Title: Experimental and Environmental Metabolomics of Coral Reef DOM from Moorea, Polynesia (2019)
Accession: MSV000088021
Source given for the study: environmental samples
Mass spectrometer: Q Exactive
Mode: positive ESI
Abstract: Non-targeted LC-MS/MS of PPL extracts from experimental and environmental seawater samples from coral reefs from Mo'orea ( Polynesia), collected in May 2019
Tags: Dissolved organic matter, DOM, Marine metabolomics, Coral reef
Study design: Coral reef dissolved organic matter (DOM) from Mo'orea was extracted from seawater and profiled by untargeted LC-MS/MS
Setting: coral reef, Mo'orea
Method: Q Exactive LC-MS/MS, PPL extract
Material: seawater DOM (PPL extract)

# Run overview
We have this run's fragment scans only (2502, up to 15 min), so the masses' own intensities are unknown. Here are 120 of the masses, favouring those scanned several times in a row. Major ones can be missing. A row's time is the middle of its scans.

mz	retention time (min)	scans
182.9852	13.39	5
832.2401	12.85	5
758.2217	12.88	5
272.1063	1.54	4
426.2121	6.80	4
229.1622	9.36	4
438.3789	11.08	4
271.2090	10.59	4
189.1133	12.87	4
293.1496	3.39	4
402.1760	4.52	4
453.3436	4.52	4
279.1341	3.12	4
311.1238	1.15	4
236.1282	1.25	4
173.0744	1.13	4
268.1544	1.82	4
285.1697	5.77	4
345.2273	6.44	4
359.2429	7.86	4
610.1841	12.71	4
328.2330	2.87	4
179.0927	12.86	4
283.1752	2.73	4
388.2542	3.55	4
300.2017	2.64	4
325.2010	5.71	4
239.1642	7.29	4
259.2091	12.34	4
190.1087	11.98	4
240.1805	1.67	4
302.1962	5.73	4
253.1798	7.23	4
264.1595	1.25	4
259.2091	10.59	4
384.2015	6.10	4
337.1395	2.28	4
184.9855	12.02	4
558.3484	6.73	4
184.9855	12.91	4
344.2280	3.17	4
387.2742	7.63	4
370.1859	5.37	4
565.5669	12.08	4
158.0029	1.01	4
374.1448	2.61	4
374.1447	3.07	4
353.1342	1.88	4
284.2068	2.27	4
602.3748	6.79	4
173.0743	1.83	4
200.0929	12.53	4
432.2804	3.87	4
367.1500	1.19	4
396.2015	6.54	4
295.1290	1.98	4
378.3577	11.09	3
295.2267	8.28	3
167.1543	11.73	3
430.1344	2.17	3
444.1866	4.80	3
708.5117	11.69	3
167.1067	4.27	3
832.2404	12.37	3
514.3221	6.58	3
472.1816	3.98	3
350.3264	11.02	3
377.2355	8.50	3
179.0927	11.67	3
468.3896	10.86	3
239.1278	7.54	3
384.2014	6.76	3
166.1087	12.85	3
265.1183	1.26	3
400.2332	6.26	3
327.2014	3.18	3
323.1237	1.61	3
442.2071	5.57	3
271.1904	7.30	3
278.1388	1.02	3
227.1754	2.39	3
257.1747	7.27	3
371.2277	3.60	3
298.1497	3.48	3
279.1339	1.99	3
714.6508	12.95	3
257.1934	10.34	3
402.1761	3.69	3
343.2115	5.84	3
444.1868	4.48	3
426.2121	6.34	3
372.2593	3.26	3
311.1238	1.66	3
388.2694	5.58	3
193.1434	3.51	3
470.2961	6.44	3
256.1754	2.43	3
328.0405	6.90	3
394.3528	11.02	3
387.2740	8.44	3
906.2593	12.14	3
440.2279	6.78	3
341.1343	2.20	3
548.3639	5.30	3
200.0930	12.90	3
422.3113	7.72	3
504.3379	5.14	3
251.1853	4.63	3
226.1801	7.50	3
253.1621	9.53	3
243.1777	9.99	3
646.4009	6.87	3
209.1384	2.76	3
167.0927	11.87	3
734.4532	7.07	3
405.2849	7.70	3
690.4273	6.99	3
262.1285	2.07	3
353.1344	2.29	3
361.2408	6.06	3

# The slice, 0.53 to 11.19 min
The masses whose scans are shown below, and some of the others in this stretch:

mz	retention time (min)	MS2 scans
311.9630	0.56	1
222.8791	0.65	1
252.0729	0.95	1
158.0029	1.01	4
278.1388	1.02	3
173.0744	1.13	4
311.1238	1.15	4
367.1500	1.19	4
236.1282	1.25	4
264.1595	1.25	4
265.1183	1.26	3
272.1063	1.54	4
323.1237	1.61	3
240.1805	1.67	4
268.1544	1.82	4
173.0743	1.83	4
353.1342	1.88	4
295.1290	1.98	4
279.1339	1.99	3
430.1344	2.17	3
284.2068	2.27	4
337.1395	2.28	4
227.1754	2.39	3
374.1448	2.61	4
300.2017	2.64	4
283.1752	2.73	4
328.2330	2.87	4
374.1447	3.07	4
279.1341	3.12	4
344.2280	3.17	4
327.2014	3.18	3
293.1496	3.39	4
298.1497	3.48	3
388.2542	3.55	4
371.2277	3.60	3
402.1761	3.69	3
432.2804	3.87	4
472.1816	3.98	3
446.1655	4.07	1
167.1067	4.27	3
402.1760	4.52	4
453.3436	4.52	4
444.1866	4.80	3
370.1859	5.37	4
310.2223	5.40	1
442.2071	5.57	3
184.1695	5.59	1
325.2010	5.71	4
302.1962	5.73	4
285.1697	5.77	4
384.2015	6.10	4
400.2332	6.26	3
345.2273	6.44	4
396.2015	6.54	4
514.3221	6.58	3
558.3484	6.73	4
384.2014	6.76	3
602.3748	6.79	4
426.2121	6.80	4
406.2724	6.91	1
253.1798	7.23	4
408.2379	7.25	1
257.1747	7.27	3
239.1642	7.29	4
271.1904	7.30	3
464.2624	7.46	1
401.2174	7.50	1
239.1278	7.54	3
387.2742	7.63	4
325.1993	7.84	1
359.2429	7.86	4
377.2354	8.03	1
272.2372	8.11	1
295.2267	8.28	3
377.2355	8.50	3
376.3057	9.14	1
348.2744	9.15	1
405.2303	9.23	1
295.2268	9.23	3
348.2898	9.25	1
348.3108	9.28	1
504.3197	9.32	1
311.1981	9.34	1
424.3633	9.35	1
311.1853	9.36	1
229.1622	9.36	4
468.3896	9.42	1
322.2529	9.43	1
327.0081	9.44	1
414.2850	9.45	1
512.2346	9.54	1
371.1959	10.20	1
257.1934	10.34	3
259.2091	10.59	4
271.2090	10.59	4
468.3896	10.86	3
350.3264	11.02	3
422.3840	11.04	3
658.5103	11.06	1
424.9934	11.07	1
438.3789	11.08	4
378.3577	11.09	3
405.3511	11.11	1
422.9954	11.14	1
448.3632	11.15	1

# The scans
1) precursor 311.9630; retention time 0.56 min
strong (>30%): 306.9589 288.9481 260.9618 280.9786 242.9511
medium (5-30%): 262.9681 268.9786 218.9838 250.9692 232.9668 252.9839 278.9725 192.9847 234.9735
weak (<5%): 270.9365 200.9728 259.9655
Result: Likely inorganic or metal-containing ion.

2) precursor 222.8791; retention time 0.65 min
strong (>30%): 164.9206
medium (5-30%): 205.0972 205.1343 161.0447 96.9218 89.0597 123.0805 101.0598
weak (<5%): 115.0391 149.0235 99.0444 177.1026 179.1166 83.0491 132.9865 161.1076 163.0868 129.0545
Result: Not annotated.

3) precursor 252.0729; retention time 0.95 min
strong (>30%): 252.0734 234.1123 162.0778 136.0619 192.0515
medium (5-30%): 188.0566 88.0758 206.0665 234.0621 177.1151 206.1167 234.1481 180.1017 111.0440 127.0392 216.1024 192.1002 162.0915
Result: Mass differences fit H2O to 234.0621, CH2O2 to 206.0665, C2H4O2 to 192.0515, CH2O2 + H2O to 188.0566. Assigned product ions: 192.0515 C7H6N5O2+, 162.0778 C7H8N5+, 136.0619 C5H6N5+. The ion is C9H10N5O4+. Class: Carboxylic acids and derivatives.

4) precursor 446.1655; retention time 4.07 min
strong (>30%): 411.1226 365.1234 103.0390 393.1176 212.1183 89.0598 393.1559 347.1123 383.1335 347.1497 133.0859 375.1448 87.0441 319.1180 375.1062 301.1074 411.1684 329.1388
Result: Peaks explained: 365.1234 C18H21O8+, 103.0390 C4H7O3+. C19H28NO11+; most likely C19H24O11 as [M+NH4]+. No structure assigned.

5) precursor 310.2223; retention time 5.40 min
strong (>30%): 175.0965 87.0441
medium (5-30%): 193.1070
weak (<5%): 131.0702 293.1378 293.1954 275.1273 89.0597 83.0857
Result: C14H32NO6+; most likely C14H28O6 as [M+NH4]+. No structure assigned. Much of the strong signal is not assigned to this ion.

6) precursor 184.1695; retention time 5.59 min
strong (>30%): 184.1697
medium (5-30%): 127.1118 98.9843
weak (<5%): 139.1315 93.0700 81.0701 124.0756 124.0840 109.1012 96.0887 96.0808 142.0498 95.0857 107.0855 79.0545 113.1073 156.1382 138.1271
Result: Mass differences fit C2H4 to 156.1382, C2H6O to 138.1271. C11H22NO+; most likely C11H21NO as [M+H]+. No structure assigned.

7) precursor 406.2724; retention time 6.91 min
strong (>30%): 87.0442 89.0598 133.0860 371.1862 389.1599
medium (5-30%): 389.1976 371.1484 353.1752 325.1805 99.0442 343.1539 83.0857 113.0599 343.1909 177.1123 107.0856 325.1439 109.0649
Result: Fragments with one fitting formula: 133.0860 C6H13O3+, 99.0442 C5H7O2+, 89.0598 C4H9O2+, 87.0442 C4H7O2+, 83.0857 C6H11+. Often a marker: 133.0860 (polyethylene glycol unit), 89.0598 (polyethylene glycol unit); isomers are possible.

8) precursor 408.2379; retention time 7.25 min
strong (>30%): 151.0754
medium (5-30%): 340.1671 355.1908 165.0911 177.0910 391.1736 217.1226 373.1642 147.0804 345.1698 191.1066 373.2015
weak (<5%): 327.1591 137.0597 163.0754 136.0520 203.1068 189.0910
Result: Assigned product ions: 355.1908 C22H27O4+, 217.1226 C14H17O2+, 177.0910 C11H13O2+, 165.0911 C10H13O2+, 151.0754 C9H11O2+, 147.0804 C10H11O+. Tentatively 2,3-bis[(3,4-dimethoxyphenyl)methyl]butane-1,4-diol, COc1ccc(CC(CO)C(CO)Cc2ccc(OC)c(OC)c2)cc1OC (C22H30O6, [M+NH4]+). Class: Dibenzylbutane lignans.
Ranked candidates for C22H30O6 [M+NH4]+:
- 2,3-bis[(3,4-dimethoxyphenyl)methyl]butane-1,4-diol, COc1ccc(CC(CO)C(CO)Cc2ccc(OC)c(OC)c2)cc1OC (0.51)
- not listed (0.49)

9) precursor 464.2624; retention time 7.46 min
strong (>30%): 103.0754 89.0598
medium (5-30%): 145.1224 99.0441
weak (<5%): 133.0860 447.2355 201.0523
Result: Ion formula probably C23H39NNaO7+. Another ion of the same compound would help confirm this.

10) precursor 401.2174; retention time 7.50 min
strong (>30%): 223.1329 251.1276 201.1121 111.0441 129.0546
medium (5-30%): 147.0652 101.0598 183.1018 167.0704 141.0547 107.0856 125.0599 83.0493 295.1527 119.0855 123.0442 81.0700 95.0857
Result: Fragment formulas: 251.1276 C14H19O4+, 223.1329 C13H19O3+, 201.1121 C10H17O4+, 147.0652 C6H11O4+, 129.0546 C6H9O3+, 111.0441 C6H7O2+. Tentatively (AA-BD)2 cylic, O=C1CCCCC(=O)OCCCCOC(=O)CCCCC(=O)OCCCCO1 or a related isomer (C20H32O8, [M+H]+).
Ranked candidates:
- (AA-BD)2 cylic, O=C1CCCCC(=O)OCCCCOC(=O)CCCCC(=O)OCCCCO1 as [M+H]+ (0.18)
- (AA-BD)2 linear, O=C(O)CCCCC(=O)OCCCCOC(=O)CCCCC(=O)OCCCCO as [M+H-H2O]+ (0.03)
- not listed (0.79)

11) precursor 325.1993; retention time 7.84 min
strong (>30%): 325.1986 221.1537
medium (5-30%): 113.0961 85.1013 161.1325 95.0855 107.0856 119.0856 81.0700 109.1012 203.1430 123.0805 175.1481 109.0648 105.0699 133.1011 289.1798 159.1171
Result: Ion formula probably C16H30NaO5+. Another ion of the same compound would help confirm this.

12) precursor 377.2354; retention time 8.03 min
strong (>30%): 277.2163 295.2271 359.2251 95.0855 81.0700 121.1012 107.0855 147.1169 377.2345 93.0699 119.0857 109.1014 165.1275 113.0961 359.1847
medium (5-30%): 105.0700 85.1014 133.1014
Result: Mass differences fit H2O to 359.2251. Tentative formulas, best first: C19H37O5S+ 0.62. Top candidate: [M+H]+ of C19H36O5S. If C19H37O5S+: fragments: 359.2251 C19H35O4S+, 295.2271 C18H31O3+, 277.2163 C18H29O2+, 95.0855 C7H11+.

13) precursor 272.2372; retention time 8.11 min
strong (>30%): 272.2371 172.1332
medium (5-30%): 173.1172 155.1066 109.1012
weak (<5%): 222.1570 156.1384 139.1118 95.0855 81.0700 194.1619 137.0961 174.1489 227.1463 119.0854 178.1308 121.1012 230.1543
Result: Fragments with one fitting formula: 109.1012 C8H13+, 95.0855 C7H11+, 81.0700 C6H9+.

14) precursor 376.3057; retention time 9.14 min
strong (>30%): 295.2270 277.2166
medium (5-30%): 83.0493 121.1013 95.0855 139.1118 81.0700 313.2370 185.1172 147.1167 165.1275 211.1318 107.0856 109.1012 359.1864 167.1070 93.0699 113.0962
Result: Ion formula probably C20H42NO5+.

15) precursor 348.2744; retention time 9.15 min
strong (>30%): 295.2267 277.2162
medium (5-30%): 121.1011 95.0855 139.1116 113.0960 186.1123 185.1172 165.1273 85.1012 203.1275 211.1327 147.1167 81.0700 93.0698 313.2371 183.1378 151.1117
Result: A weak lead: FA 18:1;O3, C18H34O5, [M+NH4]+.

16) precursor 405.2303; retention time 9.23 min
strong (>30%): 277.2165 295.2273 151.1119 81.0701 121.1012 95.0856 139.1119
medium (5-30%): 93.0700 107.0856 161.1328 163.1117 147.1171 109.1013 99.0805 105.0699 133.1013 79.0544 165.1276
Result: Fragments with one fitting formula: 151.1119 C10H15O+, 139.1119 C9H15O+, 121.1012 C9H13+, 95.0856 C7H11+, 81.0701 C6H9+. Tentative formulas, best first: C20H37O6S+ 0.35.

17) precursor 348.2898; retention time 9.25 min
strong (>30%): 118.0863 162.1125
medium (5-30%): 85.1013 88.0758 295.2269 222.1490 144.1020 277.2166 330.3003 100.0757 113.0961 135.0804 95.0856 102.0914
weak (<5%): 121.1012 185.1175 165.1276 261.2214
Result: The ion is C22H38NO2+. Class: Benzene and substituted derivatives. This scan alone may not settle the call.

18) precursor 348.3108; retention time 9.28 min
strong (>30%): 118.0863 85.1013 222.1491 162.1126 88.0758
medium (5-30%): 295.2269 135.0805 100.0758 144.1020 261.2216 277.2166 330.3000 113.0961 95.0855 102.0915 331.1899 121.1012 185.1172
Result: Mass differences fit H2O to 330.3000. C19H42NO4+; most likely C19H41NO4 as [M+H]+. No structure assigned.
Ranked candidates for C19H41NO4 [M+H]+:
- 1-[bis(2-hydroxyethyl)amino]-3-dodecoxypropan-2-ol, CCCCCCCCCCCCOCC(O)CN(CCO)CCO (0.13)
- not listed (0.87)

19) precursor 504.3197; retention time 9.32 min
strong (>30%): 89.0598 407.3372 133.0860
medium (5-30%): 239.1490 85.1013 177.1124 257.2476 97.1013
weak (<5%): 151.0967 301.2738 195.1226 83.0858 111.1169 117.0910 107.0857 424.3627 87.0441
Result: Likely C12-alkyl-5-ethoxy-sulfate, CCCCCCCCCCCCOCCOCCOCCOCCOCCOS(=O)(=O)O or a close isomer (C22H46O9S, [M+NH4]+). Class: Organic sulfuric acids and derivatives.

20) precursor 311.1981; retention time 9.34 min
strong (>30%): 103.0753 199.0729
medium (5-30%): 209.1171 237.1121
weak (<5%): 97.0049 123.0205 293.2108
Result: Fragments with one fitting formula: 103.0753 C5H11O2+. Tentative formulas, best first: C14H32O5P+ 0.37.

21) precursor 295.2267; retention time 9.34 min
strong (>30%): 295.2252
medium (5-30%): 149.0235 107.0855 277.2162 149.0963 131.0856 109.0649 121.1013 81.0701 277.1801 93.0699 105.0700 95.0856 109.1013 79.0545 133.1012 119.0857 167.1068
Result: Mass differences fit H2O to 277.2162. The ion is C18H31O3+.

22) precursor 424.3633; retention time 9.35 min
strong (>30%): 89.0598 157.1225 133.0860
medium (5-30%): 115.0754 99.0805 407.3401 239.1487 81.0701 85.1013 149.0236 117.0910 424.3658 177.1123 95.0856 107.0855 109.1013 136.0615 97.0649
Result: Peaks explained: 157.1225 C9H17O2+, 115.0754 C6H11O2+, 99.0805 C6H11O+. Likely Laureth-5, CCCCCCCCCCCCOCCOCCOCCOCCOCCO or a close isomer (C22H46O6, [M+NH4]+). Class: Organooxygen compounds.
Ranked candidates for C22H46O6 [M+NH4]+:
- Laureth-5, CCCCCCCCCCCCOCCOCCOCCOCCOCCO (0.16)
- not listed (0.84)

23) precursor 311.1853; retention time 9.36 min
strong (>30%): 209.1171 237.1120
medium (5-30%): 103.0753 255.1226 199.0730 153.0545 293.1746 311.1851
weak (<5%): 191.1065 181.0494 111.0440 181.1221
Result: Mass differences fit C4H8 to 255.1226. Assigned ions: 237.1120 C13H17O4+, 209.1171 C12H17O3+, 103.0753 C5H11O2+. C17H27O5+; most likely C17H26O5 as [M+H]+. No structure assigned.

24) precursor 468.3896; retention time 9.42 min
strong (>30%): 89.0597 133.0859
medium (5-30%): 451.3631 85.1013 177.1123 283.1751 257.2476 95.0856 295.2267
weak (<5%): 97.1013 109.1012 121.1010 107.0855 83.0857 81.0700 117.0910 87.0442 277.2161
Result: Mass differences fit NH3 to 451.3631. Fragment formulas: 451.3631 C24H51O7+, 283.1751 C12H27O7+, 85.1013 C6H13+. C24H54NO7+; most likely C24H50O7 as [M+NH4]+. No structure assigned. Class: Organooxygen compounds.
Ranked candidates for C24H50O7 [M+NH4]+:
- Hexaethylene glycol monododecyl ether, CCCCCCCCCCCCOCCOCCOCCOCCOCCOCCO (0.38)
- CCCCCCCCCCC(C)OCCOCCOCCOCCOCCOCCO (in silico) (0.05)
- not listed (0.57)

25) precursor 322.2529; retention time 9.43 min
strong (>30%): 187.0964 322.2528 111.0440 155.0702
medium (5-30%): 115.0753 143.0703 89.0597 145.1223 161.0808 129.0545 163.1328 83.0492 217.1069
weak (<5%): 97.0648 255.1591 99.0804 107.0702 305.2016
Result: Fragments with one fitting formula: 145.1223 C8H17O2+, 115.0753 C6H11O2+, 111.0440 C6H7O2+, 89.0597 C4H9O2+, 83.0492 C5H7O+. Often a marker: 89.0597 (polyethylene glycol unit); isomers are possible.

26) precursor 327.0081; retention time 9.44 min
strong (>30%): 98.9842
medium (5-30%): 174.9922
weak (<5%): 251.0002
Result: Ion formula probably C9H19Cl3O4P+.
Ranked candidates for C9H18Cl3O4P [M+H]+:
- Tris(2-chloropropyl) phosphate, CC(Cl)COP(=O)(OCC(C)Cl)OCC(C)Cl (0.39)
- Tris(1-chloro-2-propyl)phosphate, CC(CCl)OP(=O)(OC(C)CCl)OC(C)CCl (0.17)
- bis(1-chloropropan-2-yl) 2-chloropropyl phosphate, CC(Cl)COP(=O)(OC(C)CCl)OC(C)CCl (0.06)
- 1-chloropropan-2-yl bis(2-chloropropyl) phosphate, CC(Cl)COP(=O)(OCC(C)Cl)OC(C)CCl (0.04)
- Tris(3-chloropropyl) phosphate, O=P(OCCCCl)(OCCCCl)OCCCCl (0.04)
- not listed (0.30)

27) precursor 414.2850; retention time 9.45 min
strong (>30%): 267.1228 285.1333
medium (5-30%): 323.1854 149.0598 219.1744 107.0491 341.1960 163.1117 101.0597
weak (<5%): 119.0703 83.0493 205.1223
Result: Fragments: 285.1333 C14H21O6+, 149.0598 C9H9O2+. The ion is C22H40NO6+. Much of the strong signal is not assigned to this ion.

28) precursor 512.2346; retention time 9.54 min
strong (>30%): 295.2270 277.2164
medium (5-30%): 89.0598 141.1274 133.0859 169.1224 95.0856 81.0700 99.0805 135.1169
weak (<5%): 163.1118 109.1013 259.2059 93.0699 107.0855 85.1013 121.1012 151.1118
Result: Fragments with one fitting formula: 169.1224 C10H17O2+, 141.1274 C9H17O+, 133.0859 C6H13O3+, 95.0856 C7H11+, 89.0598 C4H9O2+. Often a marker: 89.0598 (polyethylene glycol unit); isomers are possible. Tentative formulas, best first: C21H38NO13+ 0.52; C22H42NO8S2+ 0.10. Top candidate: [M+NH4]+ of C21H34O13.

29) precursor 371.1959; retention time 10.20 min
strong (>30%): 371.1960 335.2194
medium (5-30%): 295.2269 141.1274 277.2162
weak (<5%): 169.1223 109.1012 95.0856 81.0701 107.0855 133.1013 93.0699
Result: Mass differences fit HCl to 335.2194. Peaks explained: 335.2194 C18H32NaO4+, 295.2269 C18H31O3+. Ion formula probably C18H33ClNaO4+.
Ranked candidates for C18H33ClO4 [M+Na]+:
- CCC(Cl)C1OC(C)(CC(CC)C(O)CC(=O)OC)CC1CC (0.10)
- not listed (0.90)

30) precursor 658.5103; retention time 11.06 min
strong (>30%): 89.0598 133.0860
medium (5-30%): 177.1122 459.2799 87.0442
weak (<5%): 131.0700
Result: C33H72NO11+; most likely C33H68O11 as [M+NH4]+. No structure assigned. Class: Organooxygen compounds.
Ranked candidates for C33H68O11 [M+NH4]+:
- C13-Alcohol-10-ethoxylate, CCCCCCCCCCCCCOCCOCCOCCOCCOCCOCCOCCOCCOCCOCCO (0.23)
- CCCCCCCCCCCC(C)OCCOCCOCCOCCOCCOCCOCCOCCOCCOCCO (0.20)
- CC(C)CCCCCCCCCCOCCOCCOCCOCCOCCOCCOCCOCCOCCOCCO (0.05)
- not listed (0.52)

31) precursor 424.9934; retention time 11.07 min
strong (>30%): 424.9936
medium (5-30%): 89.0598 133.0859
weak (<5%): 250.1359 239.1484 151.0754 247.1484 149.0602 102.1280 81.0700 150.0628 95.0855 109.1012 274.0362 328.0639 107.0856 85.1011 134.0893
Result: Fragments with one fitting formula: 151.0754 C9H11O2+, 133.0859 C6H13O3+, 102.1280 C6H16N+, 89.0598 C4H9O2+, 81.0700 C6H9+. Often a marker: 133.0859 (polyethylene glycol unit), 89.0598 (polyethylene glycol unit); isomers are possible.

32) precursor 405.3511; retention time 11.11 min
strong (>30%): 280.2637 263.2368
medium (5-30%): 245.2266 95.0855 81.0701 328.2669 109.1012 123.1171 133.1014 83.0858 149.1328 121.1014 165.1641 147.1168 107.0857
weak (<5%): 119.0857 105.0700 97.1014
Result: Fragments with one fitting formula: 133.1014 C10H13+, 123.1171 C9H15+, 109.1012 C8H13+, 95.0855 C7H11+, 81.0701 C6H9+.

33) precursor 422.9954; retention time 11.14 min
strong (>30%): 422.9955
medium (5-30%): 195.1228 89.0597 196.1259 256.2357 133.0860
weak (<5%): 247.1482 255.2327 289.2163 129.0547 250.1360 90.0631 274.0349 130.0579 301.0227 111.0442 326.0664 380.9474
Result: Fragments with one fitting formula: 133.0860 C6H13O3+, 129.0547 C6H9O3+, 111.0442 C6H7O2+, 89.0597 C4H9O2+. Often a marker: 133.0860 (polyethylene glycol unit), 89.0597 (polyethylene glycol unit); isomers are possible.

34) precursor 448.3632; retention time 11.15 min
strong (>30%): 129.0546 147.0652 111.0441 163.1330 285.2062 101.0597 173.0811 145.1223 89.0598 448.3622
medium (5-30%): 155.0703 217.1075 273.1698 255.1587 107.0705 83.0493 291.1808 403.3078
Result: Assigned product ions: 147.0652 C6H11O4+, 129.0546 C6H9O3+. Tentatively 2-[2-(2-octanoyloxyethoxy)ethoxy]ethyl decanoate, CCCCCCCCCC(=O)OCCOCCOCCOC(=O)CCCCCCC or a related isomer (C24H46O6, [M+NH4]+).

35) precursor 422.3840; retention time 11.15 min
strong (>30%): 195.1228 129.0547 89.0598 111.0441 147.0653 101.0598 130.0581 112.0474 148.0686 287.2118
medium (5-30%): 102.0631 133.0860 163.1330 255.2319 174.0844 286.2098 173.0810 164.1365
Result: C23H52NO5+; most likely C23H48O5 as [M+NH4]+. No structure assigned. This scan alone may not settle the call.
Ranked candidates for C23H48O5 [M+NH4]+:
- 2-[2-[2-(2-pentadecoxyethoxy)ethoxy]ethoxy]ethanol, CCCCCCCCCCCCCCCOCCOCCOCCOCCO (0.39)
- not listed (0.61)

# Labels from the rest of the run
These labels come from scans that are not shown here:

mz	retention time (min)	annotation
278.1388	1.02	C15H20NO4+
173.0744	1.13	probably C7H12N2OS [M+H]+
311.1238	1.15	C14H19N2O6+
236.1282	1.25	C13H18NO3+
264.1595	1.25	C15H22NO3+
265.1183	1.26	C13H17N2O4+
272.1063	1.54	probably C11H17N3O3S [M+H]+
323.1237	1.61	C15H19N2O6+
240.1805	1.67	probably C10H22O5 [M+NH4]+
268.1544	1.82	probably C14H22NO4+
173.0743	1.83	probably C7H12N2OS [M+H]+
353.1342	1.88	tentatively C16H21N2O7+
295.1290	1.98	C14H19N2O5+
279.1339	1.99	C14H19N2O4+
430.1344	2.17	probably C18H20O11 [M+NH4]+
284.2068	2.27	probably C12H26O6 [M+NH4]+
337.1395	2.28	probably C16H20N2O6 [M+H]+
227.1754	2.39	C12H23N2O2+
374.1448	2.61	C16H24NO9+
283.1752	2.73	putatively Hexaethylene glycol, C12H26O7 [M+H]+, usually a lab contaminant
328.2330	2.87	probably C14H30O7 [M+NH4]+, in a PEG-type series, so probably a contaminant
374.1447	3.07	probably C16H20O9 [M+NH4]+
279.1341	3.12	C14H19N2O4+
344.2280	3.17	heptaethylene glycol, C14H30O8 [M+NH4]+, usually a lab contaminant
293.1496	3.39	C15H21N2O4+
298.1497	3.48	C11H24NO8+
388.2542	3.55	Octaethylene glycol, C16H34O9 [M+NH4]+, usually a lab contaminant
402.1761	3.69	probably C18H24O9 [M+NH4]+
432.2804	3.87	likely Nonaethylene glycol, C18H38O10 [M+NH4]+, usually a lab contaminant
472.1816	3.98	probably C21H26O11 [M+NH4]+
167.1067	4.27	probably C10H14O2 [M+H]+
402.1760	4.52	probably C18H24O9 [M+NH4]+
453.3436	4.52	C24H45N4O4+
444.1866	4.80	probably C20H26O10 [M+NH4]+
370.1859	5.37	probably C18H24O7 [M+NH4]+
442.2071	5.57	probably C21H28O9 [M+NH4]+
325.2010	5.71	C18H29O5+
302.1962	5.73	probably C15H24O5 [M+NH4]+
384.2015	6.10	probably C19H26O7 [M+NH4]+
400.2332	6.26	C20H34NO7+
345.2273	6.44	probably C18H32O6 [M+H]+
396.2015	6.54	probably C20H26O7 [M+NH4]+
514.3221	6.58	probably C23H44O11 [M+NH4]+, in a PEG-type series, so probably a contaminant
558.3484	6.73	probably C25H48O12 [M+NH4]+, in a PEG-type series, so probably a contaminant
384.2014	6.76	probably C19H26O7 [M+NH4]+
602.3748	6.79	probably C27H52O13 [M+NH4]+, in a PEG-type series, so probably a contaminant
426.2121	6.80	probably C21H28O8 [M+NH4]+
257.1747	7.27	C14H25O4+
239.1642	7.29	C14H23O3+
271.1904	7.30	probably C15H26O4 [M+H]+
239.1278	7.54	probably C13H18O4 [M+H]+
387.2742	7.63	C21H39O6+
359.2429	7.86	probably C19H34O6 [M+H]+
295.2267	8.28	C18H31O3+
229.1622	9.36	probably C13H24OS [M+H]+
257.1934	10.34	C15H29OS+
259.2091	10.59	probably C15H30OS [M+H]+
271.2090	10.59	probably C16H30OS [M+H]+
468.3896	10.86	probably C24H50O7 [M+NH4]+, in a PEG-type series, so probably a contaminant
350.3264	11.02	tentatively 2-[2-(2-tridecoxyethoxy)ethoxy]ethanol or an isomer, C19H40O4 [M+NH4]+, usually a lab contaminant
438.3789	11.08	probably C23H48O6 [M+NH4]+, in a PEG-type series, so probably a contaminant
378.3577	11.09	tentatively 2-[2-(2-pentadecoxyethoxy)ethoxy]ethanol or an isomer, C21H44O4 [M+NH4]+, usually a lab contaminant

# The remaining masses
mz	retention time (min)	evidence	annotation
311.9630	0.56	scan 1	probably an inorganic or metal-containing ion
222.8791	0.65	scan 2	unlabelled
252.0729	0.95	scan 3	C9H10N5O4+
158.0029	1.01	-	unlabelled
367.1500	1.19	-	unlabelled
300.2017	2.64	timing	probably [M+NH4]+ of the molecule that gives 283.1752 (putatively Hexaethylene glycol), usually a lab contaminant
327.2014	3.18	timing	probably [M+H]+ of the molecule that gives 344.2280 (heptaethylene glycol), usually a lab contaminant
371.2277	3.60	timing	probably [M+H]+ of the molecule that gives 388.2542 (Octaethylene glycol), usually a lab contaminant
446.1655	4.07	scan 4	probably C19H24O11 [M+NH4]+
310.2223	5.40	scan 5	probably C14H28O6 [M+NH4]+ (the spectrum may be mixed)
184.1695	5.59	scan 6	probably C11H21NO [M+H]+
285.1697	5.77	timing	probably [M+H]+ of the molecule that gives 302.1962 (C15H24O5)
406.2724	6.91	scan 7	unlabelled
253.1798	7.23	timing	probably [M+H-H2O]+ of the molecule that gives 271.1904 (C15H26O4)
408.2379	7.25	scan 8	tentatively 2,3-bis[(3,4-dimethoxyphenyl)methyl]butane-1,4-diol, C22H30O6 [M+NH4]+
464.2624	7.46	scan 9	tentatively C23H39NNaO7+
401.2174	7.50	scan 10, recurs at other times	tentatively (AA-BD)2 cylic or an isomer, C20H32O8 [M+H]+, usually a lab contaminant (perhaps background, or a peak's tail)
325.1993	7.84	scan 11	tentatively C16H30NaO5+
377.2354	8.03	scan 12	unlabelled
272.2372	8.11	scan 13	unlabelled
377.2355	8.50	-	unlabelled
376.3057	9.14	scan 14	tentatively C20H42NO5+
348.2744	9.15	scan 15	tentatively FA 18:1;O3, C18H34O5 [M+NH4]+
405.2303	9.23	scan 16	unlabelled
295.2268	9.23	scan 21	C18H31O3+
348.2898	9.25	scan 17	probably C22H38NO2+
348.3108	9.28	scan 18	probably C19H41NO4 [M+H]+
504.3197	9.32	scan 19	likely C12-alkyl-5-ethoxy-sulfate or an isomer, C22H46O9S [M+NH4]+, usually a lab contaminant
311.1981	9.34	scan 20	unlabelled
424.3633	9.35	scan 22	likely Laureth-5 or an isomer, C22H46O6 [M+NH4]+, usually a lab contaminant
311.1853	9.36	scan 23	probably C17H26O5 [M+H]+
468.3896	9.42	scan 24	probably C24H50O7 [M+NH4]+
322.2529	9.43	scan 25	unlabelled
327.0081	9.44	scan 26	tentatively C9H19Cl3O4P+
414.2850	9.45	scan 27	probably C22H40NO6+ (the spectrum may be mixed)
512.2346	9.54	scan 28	unlabelled
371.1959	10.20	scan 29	tentatively C18H33ClNaO4+
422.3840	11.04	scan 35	probably C23H48O5 [M+NH4]+
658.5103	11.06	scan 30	probably C33H68O11 [M+NH4]+
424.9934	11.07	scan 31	unlabelled
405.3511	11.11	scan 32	unlabelled
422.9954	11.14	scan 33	unlabelled
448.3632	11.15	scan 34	tentatively 2-[2-(2-octanoyloxyethoxy)ethoxy]ethyl decanoate or an isomer, C24H46O6 [M+NH4]+, usually a lab contaminant

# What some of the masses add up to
- At 2.73 min, 2 masses probably come from one molecule, putatively Hexaethylene glycol (C12H26O7), usually a lab contaminant: 283.1752 [M+H]+ and 300.2017 [M+NH4]+.
- At 3.17 min, 2 masses probably come from one molecule, heptaethylene glycol (C14H30O8), usually a lab contaminant: 344.2280 [M+NH4]+ and 327.2014 [M+H]+.
- At 3.55 min, 2 masses probably come from one molecule, Octaethylene glycol (C16H34O9), usually a lab contaminant: 388.2542 [M+NH4]+ and 371.2277 [M+H]+.
- At 5.73 min, 2 masses probably come from one molecule, C15H24O5: 302.1962 [M+NH4]+ and 285.1697 [M+H]+.
- At 7.30 min, 2 masses probably come from one molecule, C15H26O4: 271.1904 [M+H]+ and 253.1798 [M+H-H2O]+.